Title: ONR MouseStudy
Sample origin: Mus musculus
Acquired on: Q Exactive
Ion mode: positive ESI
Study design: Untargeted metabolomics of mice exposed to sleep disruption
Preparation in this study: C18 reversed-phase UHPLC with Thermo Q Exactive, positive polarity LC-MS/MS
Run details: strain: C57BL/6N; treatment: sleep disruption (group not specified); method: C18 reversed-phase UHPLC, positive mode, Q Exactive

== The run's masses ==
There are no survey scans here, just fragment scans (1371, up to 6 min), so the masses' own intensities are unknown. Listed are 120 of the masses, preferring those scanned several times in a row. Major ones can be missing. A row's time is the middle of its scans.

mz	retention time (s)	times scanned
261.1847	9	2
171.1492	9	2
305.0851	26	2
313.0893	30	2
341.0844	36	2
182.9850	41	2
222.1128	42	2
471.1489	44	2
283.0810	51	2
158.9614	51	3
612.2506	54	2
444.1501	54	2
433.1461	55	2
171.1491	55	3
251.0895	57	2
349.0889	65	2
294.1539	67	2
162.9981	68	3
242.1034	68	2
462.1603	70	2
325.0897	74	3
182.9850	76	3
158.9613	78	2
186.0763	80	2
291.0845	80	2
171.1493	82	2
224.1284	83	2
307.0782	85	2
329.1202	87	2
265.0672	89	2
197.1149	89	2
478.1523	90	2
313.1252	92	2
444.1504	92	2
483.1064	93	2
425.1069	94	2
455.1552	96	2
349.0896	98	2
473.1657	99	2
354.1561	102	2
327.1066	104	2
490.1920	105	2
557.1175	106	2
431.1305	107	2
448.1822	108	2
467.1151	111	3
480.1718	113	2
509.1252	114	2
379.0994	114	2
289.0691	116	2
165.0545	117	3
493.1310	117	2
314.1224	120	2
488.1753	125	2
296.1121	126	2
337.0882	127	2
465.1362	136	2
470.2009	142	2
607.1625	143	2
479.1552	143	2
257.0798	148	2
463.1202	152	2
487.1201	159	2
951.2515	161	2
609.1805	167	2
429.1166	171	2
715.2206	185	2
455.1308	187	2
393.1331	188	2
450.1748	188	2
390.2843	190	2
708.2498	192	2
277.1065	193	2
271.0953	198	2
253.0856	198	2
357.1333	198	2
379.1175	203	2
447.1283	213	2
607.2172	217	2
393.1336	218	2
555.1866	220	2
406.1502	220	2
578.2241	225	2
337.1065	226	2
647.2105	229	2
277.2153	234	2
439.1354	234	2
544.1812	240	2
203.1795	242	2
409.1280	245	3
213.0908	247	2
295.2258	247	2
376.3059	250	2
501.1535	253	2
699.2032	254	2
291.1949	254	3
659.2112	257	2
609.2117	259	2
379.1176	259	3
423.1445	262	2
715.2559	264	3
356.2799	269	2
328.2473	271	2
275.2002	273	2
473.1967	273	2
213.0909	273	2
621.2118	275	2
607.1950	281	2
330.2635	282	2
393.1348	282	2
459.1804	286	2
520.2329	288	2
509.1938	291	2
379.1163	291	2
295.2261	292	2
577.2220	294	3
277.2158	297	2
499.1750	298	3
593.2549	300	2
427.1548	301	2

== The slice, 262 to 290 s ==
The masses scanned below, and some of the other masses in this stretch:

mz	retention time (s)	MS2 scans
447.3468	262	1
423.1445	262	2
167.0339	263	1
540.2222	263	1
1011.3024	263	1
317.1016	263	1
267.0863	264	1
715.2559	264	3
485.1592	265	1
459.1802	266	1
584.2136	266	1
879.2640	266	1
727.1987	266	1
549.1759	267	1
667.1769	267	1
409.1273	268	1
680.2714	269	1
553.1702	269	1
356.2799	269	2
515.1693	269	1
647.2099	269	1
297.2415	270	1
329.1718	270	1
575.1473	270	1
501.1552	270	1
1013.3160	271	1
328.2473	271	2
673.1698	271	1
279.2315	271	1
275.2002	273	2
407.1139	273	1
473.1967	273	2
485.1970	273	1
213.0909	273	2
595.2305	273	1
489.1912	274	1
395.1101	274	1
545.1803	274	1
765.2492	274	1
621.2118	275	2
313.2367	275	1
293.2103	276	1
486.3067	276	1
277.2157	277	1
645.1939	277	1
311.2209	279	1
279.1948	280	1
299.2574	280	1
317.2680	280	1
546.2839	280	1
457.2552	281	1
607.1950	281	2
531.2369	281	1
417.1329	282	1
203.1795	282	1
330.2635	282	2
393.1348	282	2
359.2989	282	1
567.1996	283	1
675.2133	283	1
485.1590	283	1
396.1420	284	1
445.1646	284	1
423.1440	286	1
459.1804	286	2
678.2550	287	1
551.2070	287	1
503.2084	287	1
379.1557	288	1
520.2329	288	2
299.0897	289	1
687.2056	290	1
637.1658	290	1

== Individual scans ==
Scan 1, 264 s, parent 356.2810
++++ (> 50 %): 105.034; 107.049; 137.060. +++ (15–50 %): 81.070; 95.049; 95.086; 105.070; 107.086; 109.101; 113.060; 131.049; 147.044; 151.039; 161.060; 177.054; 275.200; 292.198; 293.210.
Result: Best ion formula, uncertain: C20H38NO4+. This scan alone may not settle the call.
Peak formulas, by exact mass: 81.070 = C6H9+; 95.049 = C6H7O+; 95.086 = C7H11+; 105.034 = C7H5O+; 105.070 = C8H9+; 107.049 = C7H7O+; 107.086 = C8H11+; 109.101 = C8H13+; 113.060 = C6H9O2+; 131.049 = C9H7O+; 137.060 = C8H9O2+; 151.039 = C8H7O3+; 161.060 = C10H9O2+; 275.200 = C18H27O2+; 293.210 = C18H29O3+

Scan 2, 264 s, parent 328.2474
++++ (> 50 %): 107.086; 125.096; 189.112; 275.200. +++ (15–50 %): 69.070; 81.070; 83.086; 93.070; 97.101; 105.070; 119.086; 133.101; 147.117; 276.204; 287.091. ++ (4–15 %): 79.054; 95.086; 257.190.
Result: C18H34NO4+; most likely C18H30O4 as [M+NH4]+. No structure assigned.
Peak formulas, by exact mass: 69.070 = C5H9+; 79.054 = C6H7+; 81.070 = C6H9+; 83.086 = C6H11+; 93.070 = C7H9+; 95.086 = C7H11+; 97.101 = C7H13+; 105.070 = C8H9+; 107.086 = C8H11+; 119.086 = C9H11+; 125.096 = C8H13O+; 133.101 = C10H13+; 147.117 = C11H15+; 189.112 = C9H17O4+; 257.190 = C18H25O+; 275.200 = C18H27O2+ (loss of 2 H2O + NH3)

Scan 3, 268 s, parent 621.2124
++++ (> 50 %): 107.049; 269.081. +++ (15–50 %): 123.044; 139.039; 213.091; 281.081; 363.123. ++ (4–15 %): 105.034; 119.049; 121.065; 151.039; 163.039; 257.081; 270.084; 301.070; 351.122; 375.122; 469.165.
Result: Best ion formula, uncertain: C28H38NaO14+. The call may need more than this one scan.
Peak formulas, by exact mass: 105.034 = C7H5O+; 107.049 = C7H7O+; 119.049 = C8H7O+; 121.065 = C8H9O+; 123.044 = C7H7O2+; 139.039 = C7H7O3+; 151.039 = C8H7O3+; 163.039 = C9H7O3+; 213.091 = C14H13O2+; 257.081 = C15H13O4+; 269.081 = C16H13O4+; 281.081 = C17H13O4+; 351.122 = C19H20NaO5+; 363.123 = C20H20NaO5+

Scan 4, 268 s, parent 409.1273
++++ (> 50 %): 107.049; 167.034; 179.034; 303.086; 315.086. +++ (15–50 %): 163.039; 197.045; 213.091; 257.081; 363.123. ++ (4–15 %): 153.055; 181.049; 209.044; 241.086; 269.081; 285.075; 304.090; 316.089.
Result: C23H21O7+; most likely C23H20O7 as [M+H]+. No structure assigned. Class: Diarylheptanoids.
Peak formulas, by exact mass: 107.049 = C7H7O+; 153.055 = C8H9O3+; 163.039 = C9H7O3+; 167.034 = C8H7O4+; 179.034 = C9H7O4+; 181.049 = C9H9O4+; 197.045 = C9H9O5+; 209.044 = C10H9O5+; 213.091 = C14H13O2+; 241.086 = C15H13O3+; 257.081 = C15H13O4+; 269.081 = C16H13O4+; 285.075 = C16H13O5+; 303.086 = C16H15O6+; 315.086 = C17H15O6+ (loss of C6H6O); 363.123 = C22H19O5+ (loss of CH2O2)

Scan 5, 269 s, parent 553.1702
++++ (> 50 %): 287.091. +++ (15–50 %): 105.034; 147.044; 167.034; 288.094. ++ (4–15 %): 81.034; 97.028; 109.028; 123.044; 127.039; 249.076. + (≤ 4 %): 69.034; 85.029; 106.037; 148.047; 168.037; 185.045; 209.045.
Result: Composition C29H29O11+; not identified further. Class: Flavonoids.
Peak formulas, by exact mass: 81.034 = C5H5O+; 97.028 = C5H5O2+; 105.034 = C7H5O+; 109.028 = C6H5O2+; 123.044 = C7H7O2+; 127.039 = C6H7O3+; 167.034 = C8H7O4+; 249.076 = C13H13O5+; 287.091 = C16H15O5+

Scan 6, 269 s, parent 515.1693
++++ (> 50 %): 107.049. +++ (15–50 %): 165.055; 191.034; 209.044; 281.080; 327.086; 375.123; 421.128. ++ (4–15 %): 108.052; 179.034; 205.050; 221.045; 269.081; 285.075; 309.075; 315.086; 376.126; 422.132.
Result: C30H27O8+; most likely C30H26O8 as [M+H]+. No structure assigned.
Peak formulas, by exact mass: 107.049 = C7H7O+; 165.055 = C9H9O3+; 179.034 = C9H7O4+; 191.034 = C10H7O4+; 205.050 = C11H9O4+; 209.044 = C10H9O5+; 221.045 = C11H9O5+; 269.081 = C16H13O4+; 281.080 = C17H13O4+; 285.075 = C16H13O5+; 309.075 = C18H13O5+; 315.086 = C17H15O6+; 327.086 = C18H15O6+; 375.123 = C23H19O5+; 421.128 = C24H21O7+ (loss of C6H6O)

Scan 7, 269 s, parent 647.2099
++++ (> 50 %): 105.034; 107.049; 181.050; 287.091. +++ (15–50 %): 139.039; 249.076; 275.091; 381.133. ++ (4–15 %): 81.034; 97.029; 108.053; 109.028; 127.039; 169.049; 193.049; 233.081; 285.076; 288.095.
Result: Candidate ion formulas, none certain: C35H35O12+, score 0.25. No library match.

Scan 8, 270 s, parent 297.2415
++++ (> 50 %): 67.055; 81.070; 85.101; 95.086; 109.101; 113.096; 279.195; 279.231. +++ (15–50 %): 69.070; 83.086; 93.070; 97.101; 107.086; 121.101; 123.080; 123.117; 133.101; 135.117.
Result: A weak lead: FA 18:2;O, C18H32O3, [M+H]+.
Peak formulas, by exact mass: 67.055 = C5H7+; 69.070 = C5H9+; 81.070 = C6H9+; 83.086 = C6H11+; 85.101 = C6H13+; 93.070 = C7H9+; 95.086 = C7H11+; 97.101 = C7H13+; 107.086 = C8H11+; 109.101 = C8H13+; 113.096 = C7H13O+; 121.101 = C9H13+; 123.080 = C8H11O+; 123.117 = C9H15+; 133.101 = C10H13+; 135.117 = C10H15+; 279.231 = C18H31O2+ (loss of H2O)

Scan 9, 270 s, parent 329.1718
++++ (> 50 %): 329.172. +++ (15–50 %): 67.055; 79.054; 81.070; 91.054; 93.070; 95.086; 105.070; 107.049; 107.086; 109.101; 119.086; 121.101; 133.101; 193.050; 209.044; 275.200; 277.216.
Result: Low-mass fragments fit 133.101 C10H13+, 121.101 C9H13+, 119.086 C9H11+, 109.101 C8H13+, 107.086 C8H11+, 105.070 C8H9+, 95.086 C7H11+, 93.070 C7H9+, 91.054 C7H7+, 81.070 C6H9+, 79.054 C6H7+, 67.055 C5H7+. Possible markers: 91.054 (benzyl or tropylium). Candidate ion formulas, none certain: C18H26NaO4+, score 0.08. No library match.

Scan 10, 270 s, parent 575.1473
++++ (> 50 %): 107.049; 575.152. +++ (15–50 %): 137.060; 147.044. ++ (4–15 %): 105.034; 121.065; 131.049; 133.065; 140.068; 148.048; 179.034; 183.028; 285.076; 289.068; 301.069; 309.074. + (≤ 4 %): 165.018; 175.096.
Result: C29H28NaO11+; most likely C29H28O11 as [M+Na]+. No structure assigned. Another ion of the same compound would help confirm this.
Peak formulas, by exact mass: 105.034 = C7H5O+; 107.049 = C7H7O+; 121.065 = C8H9O+; 131.049 = C9H7O+; 133.065 = C9H9O+; 137.060 = C8H9O2+; 165.018 = C8H5O4+; 175.096 = C8H15O4+; 179.034 = C9H7O4+; 183.028 = C8H7O5+; 285.076 = C16H13O5+; 289.068 = C13H14NaO6+; 309.074 = C16H14NaO5+; 575.152 = C29H28NaO11+ precursor

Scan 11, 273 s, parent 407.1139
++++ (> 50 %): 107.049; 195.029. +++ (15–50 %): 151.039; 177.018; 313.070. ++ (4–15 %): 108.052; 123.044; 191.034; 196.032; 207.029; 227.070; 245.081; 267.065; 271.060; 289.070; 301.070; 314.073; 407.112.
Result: Candidate ion formulas, none certain: C15H23N2O9S+, score 0.10. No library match.

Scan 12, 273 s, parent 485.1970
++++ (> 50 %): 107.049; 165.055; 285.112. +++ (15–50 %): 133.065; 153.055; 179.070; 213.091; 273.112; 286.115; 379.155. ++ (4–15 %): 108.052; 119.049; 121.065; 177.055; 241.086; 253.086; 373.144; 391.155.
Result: C30H29O6+; most likely C30H28O6 as [M+H]+. No structure assigned.
Candidates for C30H28O6 [M+H]+, with the chance of each: diuvaretin, COc1c(Cc2ccccc2O)c(O)c(Cc2ccccc2O)c(O)c1C(=O)CCc1ccccc1 0.38; COc1c(Cc2cc(Cc3ccccc3O)ccc2O)c(O)cc(O)c1C(=O)CCc1ccccc1 0.12; Angoluvarin, COc1cc(O)c(Cc2cc(Cc3ccccc3O)ccc2O)c(O)c1C(=O)CCc1ccccc1 0.11; other 0.39
Peak formulas, by exact mass: 107.049 = C7H7O+; 119.049 = C8H7O+; 121.065 = C8H9O+; 133.065 = C9H9O+; 153.055 = C8H9O3+; 165.055 = C9H9O3+; 177.055 = C10H9O3+; 179.070 = C10H11O3+; 213.091 = C14H13O2+; 241.086 = C15H13O3+; 253.086 = C16H13O3+; 273.112 = C16H17O4+; 285.112 = C17H17O4+; 373.144 = C24H21O4+; 379.155 = C23H23O5+; 391.155 = C24H23O5+ (loss of C6H6O)

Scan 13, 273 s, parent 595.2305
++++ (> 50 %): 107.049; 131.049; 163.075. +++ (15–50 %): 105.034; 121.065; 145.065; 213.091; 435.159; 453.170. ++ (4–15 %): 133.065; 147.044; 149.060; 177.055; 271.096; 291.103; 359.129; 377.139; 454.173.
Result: Candidate ion formulas, none certain: C36H35O8+, score 0.15. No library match.

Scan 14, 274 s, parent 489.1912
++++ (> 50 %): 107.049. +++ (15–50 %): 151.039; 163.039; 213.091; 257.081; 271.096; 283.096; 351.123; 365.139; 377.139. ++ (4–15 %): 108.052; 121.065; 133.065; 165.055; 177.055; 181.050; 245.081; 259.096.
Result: Best ion formula, uncertain: C29H29O7+.
Peak formulas, by exact mass: 107.049 = C7H7O+; 121.065 = C8H9O+; 133.065 = C9H9O+; 151.039 = C8H7O3+; 163.039 = C9H7O3+; 165.055 = C9H9O3+; 177.055 = C10H9O3+; 181.050 = C9H9O4+; 213.091 = C14H13O2+; 245.081 = C14H13O4+; 257.081 = C15H13O4+; 259.096 = C15H15O4+; 271.096 = C16H15O4+; 283.096 = C17H15O4+; 351.123 = C21H19O5+; 365.139 = C22H21O5+; 377.139 = C23H21O5+

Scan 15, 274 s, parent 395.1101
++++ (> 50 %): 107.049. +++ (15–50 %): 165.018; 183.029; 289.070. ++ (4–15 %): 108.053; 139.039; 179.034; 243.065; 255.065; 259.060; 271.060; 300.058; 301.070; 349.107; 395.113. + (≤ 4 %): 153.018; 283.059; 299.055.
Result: C22H19O7+; most likely C22H18O7 as [M+H]+. No structure assigned. Class: Diarylheptanoids.
Peak formulas, by exact mass: 107.049 = C7H7O+; 139.039 = C7H7O3+; 165.018 = C8H5O4+; 179.034 = C9H7O4+; 183.029 = C8H7O5+; 243.065 = C14H11O4+; 255.065 = C15H11O4+; 259.060 = C14H11O5+; 271.060 = C15H11O5+; 289.070 = C15H13O6+; 301.070 = C16H13O6+ (loss of C6H6O); 349.107 = C21H17O5+ (loss of CH2O2); 395.113 = C22H19O7+ precursor

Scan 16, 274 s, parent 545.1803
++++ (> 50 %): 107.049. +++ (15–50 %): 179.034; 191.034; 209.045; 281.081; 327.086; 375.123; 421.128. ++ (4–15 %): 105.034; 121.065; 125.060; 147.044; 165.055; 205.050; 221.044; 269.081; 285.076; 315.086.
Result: Candidate ion formulas, none certain: C31H29O9+, score 0.20. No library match.

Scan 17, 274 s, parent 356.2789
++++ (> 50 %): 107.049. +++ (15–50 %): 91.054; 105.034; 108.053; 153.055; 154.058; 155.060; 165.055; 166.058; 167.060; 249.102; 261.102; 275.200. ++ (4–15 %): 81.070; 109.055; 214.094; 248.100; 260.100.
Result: Best ion formula, uncertain: C20H38NO4+. Some main peaks are unassigned, so the spectrum may be mixed.

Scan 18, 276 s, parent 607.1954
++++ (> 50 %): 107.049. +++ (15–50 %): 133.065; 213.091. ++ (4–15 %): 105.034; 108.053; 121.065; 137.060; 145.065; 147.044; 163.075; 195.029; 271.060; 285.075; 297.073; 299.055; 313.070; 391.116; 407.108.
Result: C36H31O9+; most likely C36H30O9 as [M+H]+. No structure assigned. This scan alone may not settle the call.
Peak formulas, by exact mass: 105.034 = C7H5O+; 107.049 = C7H7O+; 121.065 = C8H9O+; 133.065 = C9H9O+; 137.060 = C8H9O2+; 145.065 = C10H9O+; 163.075 = C10H11O2+; 195.029 = C9H7O5+; 213.091 = C14H13O2+; 271.060 = C15H11O5+; 285.075 = C16H13O5+; 299.055 = C16H11O6+; 313.070 = C17H13O6+; 391.116 = C23H19O6+

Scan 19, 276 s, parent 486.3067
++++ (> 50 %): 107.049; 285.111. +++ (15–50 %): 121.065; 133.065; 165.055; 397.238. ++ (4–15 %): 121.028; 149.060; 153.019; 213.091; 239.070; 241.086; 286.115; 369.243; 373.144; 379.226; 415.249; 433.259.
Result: Formula: undetermined. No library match.

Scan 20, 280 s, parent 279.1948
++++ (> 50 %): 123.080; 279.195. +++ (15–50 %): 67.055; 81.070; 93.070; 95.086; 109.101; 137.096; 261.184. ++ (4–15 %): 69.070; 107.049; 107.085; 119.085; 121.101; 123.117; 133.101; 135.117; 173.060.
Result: Composition C17H27O3+; not identified further.
Peak formulas, by exact mass: 67.055 = C5H7+; 69.070 = C5H9+; 81.070 = C6H9+; 93.070 = C7H9+; 95.086 = C7H11+; 107.049 = C7H7O+; 107.085 = C8H11+; 109.101 = C8H13+; 119.085 = C9H11+; 121.101 = C9H13+; 123.080 = C8H11O+; 123.117 = C9H15+; 133.101 = C10H13+; 135.117 = C10H15+; 137.096 = C9H13O+; 261.184 = C17H25O2+ (loss of H2O); 279.195 = C17H27O3+ precursor

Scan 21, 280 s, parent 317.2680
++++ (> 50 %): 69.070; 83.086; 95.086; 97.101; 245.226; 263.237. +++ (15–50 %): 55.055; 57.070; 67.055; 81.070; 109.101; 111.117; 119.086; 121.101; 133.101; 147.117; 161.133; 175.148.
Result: Likely 9,10-Dihydroxystearic acid, CCCCCCCCC(O)C(O)CCCCCCCC(=O)O or a close isomer (C18H36O4, [M+H]+). Class: Fatty Acyls.
Peak formulas, by exact mass: 55.055 = C4H7+; 57.070 = C4H9+; 67.055 = C5H7+; 69.070 = C5H9+; 81.070 = C6H9+; 83.086 = C6H11+; 95.086 = C7H11+; 97.101 = C7H13+; 109.101 = C8H13+; 111.117 = C8H15+; 119.086 = C9H11+; 121.101 = C9H13+; 133.101 = C10H13+; 147.117 = C11H15+; 161.133 = C12H17+; 245.226 = C18H29+; 263.237 = C18H31O+ (loss of 3 H2O)

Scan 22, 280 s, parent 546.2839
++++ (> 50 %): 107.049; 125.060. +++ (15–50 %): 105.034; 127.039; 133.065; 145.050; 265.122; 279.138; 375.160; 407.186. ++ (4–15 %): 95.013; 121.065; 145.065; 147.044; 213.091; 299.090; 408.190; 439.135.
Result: Low-mass fragments fit 95.013 C5H3O2+. Candidate ion formulas, none certain: C33H40NO6+, score 0.19. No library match.

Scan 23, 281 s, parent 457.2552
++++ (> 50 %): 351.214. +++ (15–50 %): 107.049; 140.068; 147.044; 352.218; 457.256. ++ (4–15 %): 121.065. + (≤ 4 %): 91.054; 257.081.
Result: Best ion formula, uncertain: C25H38NaO6+. The call may need more than this one scan.
Peak formulas, by exact mass: 107.049 = C7H7O+; 121.065 = C8H9O+; 457.256 = C25H38NaO6+ precursor

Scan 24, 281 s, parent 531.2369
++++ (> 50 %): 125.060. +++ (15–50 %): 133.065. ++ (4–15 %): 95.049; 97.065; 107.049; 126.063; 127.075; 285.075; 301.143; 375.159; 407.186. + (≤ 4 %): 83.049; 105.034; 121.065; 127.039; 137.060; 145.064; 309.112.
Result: Candidate ion formulas, none certain: C32H35O7+, score 0.20. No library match.

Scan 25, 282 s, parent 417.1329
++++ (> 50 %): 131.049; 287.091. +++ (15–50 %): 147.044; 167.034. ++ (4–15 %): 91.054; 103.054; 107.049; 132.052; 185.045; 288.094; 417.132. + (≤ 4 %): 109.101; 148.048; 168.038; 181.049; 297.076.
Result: Best ion formula, uncertain: C25H21O6+.
Candidates for C25H20O6 [M+H]+, with the chance of each: O=C(C=Cc1ccccc1)Oc1ccc2c(c1)OCC1(O)Cc3cc(O)c(O)cc3C21 0.07; COc1ccc(C(=O)C=Cc2ccc(O)c(OC(=O)C=Cc3ccccc3)c2)c(O)c1 0.04; other 0.89
Peak formulas, by exact mass: 91.054 = C7H7+; 103.054 = C8H7+; 107.049 = C7H7O+; 131.049 = C9H7O+; 167.034 = C8H7O4+; 185.045 = C8H9O5+; 287.091 = C16H15O5+; 417.132 = C25H21O6+ precursor

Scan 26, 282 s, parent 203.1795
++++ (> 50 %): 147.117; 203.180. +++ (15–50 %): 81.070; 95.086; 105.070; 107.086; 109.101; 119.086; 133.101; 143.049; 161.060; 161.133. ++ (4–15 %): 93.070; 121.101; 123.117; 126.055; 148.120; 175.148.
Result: Composition C15H23+; not identified further.
Peak formulas, by exact mass: 81.070 = C6H9+; 93.070 = C7H9+; 95.086 = C7H11+; 105.070 = C8H9+ (loss of C7H14); 107.086 = C8H11+ (loss of C7H12); 109.101 = C8H13+ (loss of C7H10); 119.086 = C9H11+ (loss of C6H12); 121.101 = C9H13+ (loss of C6H10); 123.117 = C9H15+ (loss of C6H8); 133.101 = C10H13+ (loss of C5H10); 147.117 = C11H15+ (loss of C4H8); 161.133 = C12H17+ (loss of C3H6); 175.148 = C13H19+ (loss of C2H4); 203.180 = C15H23+ precursor

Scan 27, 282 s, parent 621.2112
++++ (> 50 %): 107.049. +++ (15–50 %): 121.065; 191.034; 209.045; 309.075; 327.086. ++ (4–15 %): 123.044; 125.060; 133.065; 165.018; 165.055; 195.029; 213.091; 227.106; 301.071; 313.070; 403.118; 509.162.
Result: Best ion formula, uncertain: C28H38NaO14+. The call may need more than this one scan.
Peak formulas, by exact mass: 107.049 = C7H7O+; 121.065 = C8H9O+; 123.044 = C7H7O2+; 125.060 = C7H9O2+; 133.065 = C9H9O+; 165.018 = C8H5O4+; 165.055 = C9H9O3+; 191.034 = C10H7O4+; 195.029 = C9H7O5+; 209.045 = C10H9O5+; 213.091 = C14H13O2+; 227.106 = C15H15O2+; 301.071 = C16H13O6+

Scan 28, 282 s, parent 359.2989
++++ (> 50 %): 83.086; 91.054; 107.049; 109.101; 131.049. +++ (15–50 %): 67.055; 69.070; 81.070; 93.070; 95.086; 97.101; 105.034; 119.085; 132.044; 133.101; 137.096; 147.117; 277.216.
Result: Low-mass fragments fit 147.117 C11H15+, 133.101 C10H13+, 119.085 C9H11+, 109.101 C8H13+, 97.101 C7H13+, 95.086 C7H11+, 93.070 C7H9+, 91.054 C7H7+, 83.086 C6H11+, 81.070 C6H9+, 69.070 C5H9+, 67.055 C5H7+. Possible markers: 91.054 (benzyl or tropylium). Formula: undetermined. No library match.

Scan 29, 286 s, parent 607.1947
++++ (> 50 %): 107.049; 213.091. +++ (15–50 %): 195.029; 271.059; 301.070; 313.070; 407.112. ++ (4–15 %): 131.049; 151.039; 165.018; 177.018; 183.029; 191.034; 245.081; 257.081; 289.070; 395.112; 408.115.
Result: C36H31O9+; most likely C36H30O9 as [M+H]+. No structure assigned.
Peak formulas, by exact mass: 107.049 = C7H7O+; 131.049 = C9H7O+; 151.039 = C8H7O3+; 165.018 = C8H5O4+; 177.018 = C9H5O4+; 183.029 = C8H7O5+; 191.034 = C10H7O4+; 195.029 = C9H7O5+; 213.091 = C14H13O2+; 245.081 = C14H13O4+; 257.081 = C15H13O4+; 271.059 = C15H11O5+; 289.070 = C15H13O6+; 301.070 = C16H13O6+; 313.070 = C17H13O6+; 395.112 = C22H19O7+; 407.112 = C23H19O7+

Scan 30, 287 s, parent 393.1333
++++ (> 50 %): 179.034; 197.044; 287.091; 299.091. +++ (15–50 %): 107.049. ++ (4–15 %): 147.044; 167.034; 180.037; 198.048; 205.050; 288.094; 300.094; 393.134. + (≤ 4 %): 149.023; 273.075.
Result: C23H21O6+; most likely C23H20O6 as [M+H]+. No structure assigned. Class: Diarylheptanoids.
Candidates for C23H20O6 [M+H]+, with the chance of each: COc1cc(O)c(Cc2ccccc2O)c(O)c1C(=O)C=Cc1ccc(O)cc1 0.17; methylphelligrin A, COc1cc2c(c(O)c1Cc1ccccc1O)C(=O)CC(c1ccc(O)cc1)O2 0.14; Methylphelligrin B, COc1cc(O)c2c(c1Cc1ccccc1O)OC(c1ccc(O)cc1)CC2=O 0.11; COc1cc(O)c(Cc2ccccc2O)c2c1C(=O)CC(c1ccc(O)cc1)O2 (in silico) 0.10; other 0.48
Peak formulas, by exact mass: 107.049 = C7H7O+; 167.034 = C8H7O4+; 179.034 = C9H7O4+; 197.044 = C9H9O5+; 205.050 = C11H9O4+; 287.091 = C16H15O5+; 299.091 = C17H15O5+ (loss of C6H6O); 393.134 = C23H21O6+ precursor

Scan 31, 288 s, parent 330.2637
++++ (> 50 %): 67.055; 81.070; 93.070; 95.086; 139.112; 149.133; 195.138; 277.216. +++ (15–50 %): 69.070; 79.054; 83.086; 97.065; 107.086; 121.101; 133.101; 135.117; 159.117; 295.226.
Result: C18H36NO4+; most likely C18H32O4 as [M+NH4]+. No structure assigned.
Peak formulas, by exact mass: 67.055 = C5H7+; 69.070 = C5H9+; 79.054 = C6H7+; 81.070 = C6H9+; 83.086 = C6H11+; 93.070 = C7H9+; 95.086 = C7H11+; 97.065 = C6H9O+; 107.086 = C8H11+; 121.101 = C9H13+; 133.101 = C10H13+; 135.117 = C10H15+; 139.112 = C9H15O+; 149.133 = C11H17+; 159.117 = C12H15+; 277.216 = C18H29O2+ (loss of 2 H2O + NH3); 295.226 = C18H31O3+ (loss of H2O + NH3)

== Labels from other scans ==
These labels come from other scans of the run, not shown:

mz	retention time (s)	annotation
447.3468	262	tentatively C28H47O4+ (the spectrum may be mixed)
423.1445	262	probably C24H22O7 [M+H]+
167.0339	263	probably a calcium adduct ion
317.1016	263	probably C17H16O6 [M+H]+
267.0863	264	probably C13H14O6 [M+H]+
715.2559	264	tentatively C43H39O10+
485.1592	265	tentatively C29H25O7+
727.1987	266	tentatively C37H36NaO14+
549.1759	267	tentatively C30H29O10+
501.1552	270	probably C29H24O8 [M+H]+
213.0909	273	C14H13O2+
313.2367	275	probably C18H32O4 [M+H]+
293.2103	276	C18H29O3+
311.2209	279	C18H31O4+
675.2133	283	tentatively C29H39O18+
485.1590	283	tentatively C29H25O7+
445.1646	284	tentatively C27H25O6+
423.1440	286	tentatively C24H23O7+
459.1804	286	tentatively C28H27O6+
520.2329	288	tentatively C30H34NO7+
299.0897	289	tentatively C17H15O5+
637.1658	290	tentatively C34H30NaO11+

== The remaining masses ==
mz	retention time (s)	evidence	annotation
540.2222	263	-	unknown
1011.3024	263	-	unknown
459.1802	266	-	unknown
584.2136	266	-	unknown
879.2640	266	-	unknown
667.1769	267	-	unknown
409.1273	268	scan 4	probably C23H20O7 [M+H]+
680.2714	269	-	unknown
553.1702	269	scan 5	C29H29O11+
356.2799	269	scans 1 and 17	tentatively C20H38NO4+
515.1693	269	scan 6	probably C30H26O8 [M+H]+
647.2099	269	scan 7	unknown
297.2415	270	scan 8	tentatively FA 18:2;O, C18H32O3 [M+H]+
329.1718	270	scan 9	unknown
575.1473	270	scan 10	probably C29H28O11 [M+Na]+
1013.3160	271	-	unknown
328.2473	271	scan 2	probably C18H30O4 [M+NH4]+
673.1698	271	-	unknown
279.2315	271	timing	probably [M+H-H2O]+ of the molecule that gives 297.2415 (tentatively FA 18:2;O)
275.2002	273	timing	probably [M+H-2H2O]+ of the molecule that gives 328.2473 (C18H30O4)
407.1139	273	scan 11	unknown
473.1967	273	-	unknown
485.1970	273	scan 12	probably C30H28O6 [M+H]+
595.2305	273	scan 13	unknown
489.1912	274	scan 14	tentatively C29H29O7+
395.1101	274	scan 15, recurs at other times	probably C22H18O7 [M+H]+ (perhaps background, or a peak's tail)
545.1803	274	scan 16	unknown
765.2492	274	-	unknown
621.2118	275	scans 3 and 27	tentatively C28H38NaO14+
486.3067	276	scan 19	unknown
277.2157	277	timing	probably [M+H-2H2O]+ of the molecule that gives 313.2367 (C18H32O4)
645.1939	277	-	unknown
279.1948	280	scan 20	C17H27O3+
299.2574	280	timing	probably [M+H-H2O]+ of the molecule that gives 317.2680 (likely 9,10-Dihydroxystearic acid or an isomer)
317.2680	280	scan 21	likely 9,10-Dihydroxystearic acid or an isomer, C18H36O4 [M+H]+
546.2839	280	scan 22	unknown
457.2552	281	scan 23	tentatively C25H38NaO6+
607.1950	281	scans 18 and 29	probably C36H30O9 [M+H]+
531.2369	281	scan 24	unknown
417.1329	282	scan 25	tentatively C25H21O6+
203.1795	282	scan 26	C15H23+
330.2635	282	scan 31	probably C18H32O4 [M+NH4]+
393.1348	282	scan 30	probably C23H20O6 [M+H]+
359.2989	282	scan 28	unknown
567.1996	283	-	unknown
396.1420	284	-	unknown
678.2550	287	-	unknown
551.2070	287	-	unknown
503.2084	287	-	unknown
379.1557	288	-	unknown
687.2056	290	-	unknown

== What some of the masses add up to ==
- At 270 s, 2 masses probably come from one molecule, tentatively FA 18:2;O (C18H32O3): 297.2415 [M+H]+ and 279.2315 [M+H-H2O]+.
- At 271 s, 2 masses probably come from one molecule, C18H30O4: 328.2473 [M+NH4]+ and 275.2002 [M+H-2H2O]+.
- At 275 s, 2 masses probably come from one molecule, C18H32O4: 313.2367 [M+H]+ and 277.2157 [M+H-2H2O]+.
- At 280 s, 2 masses probably come from one molecule, likely 9,10-Dihydroxystearic acid or an isomer (C18H36O4): 317.2680 [M+H]+ and 299.2574 [M+H-H2O]+.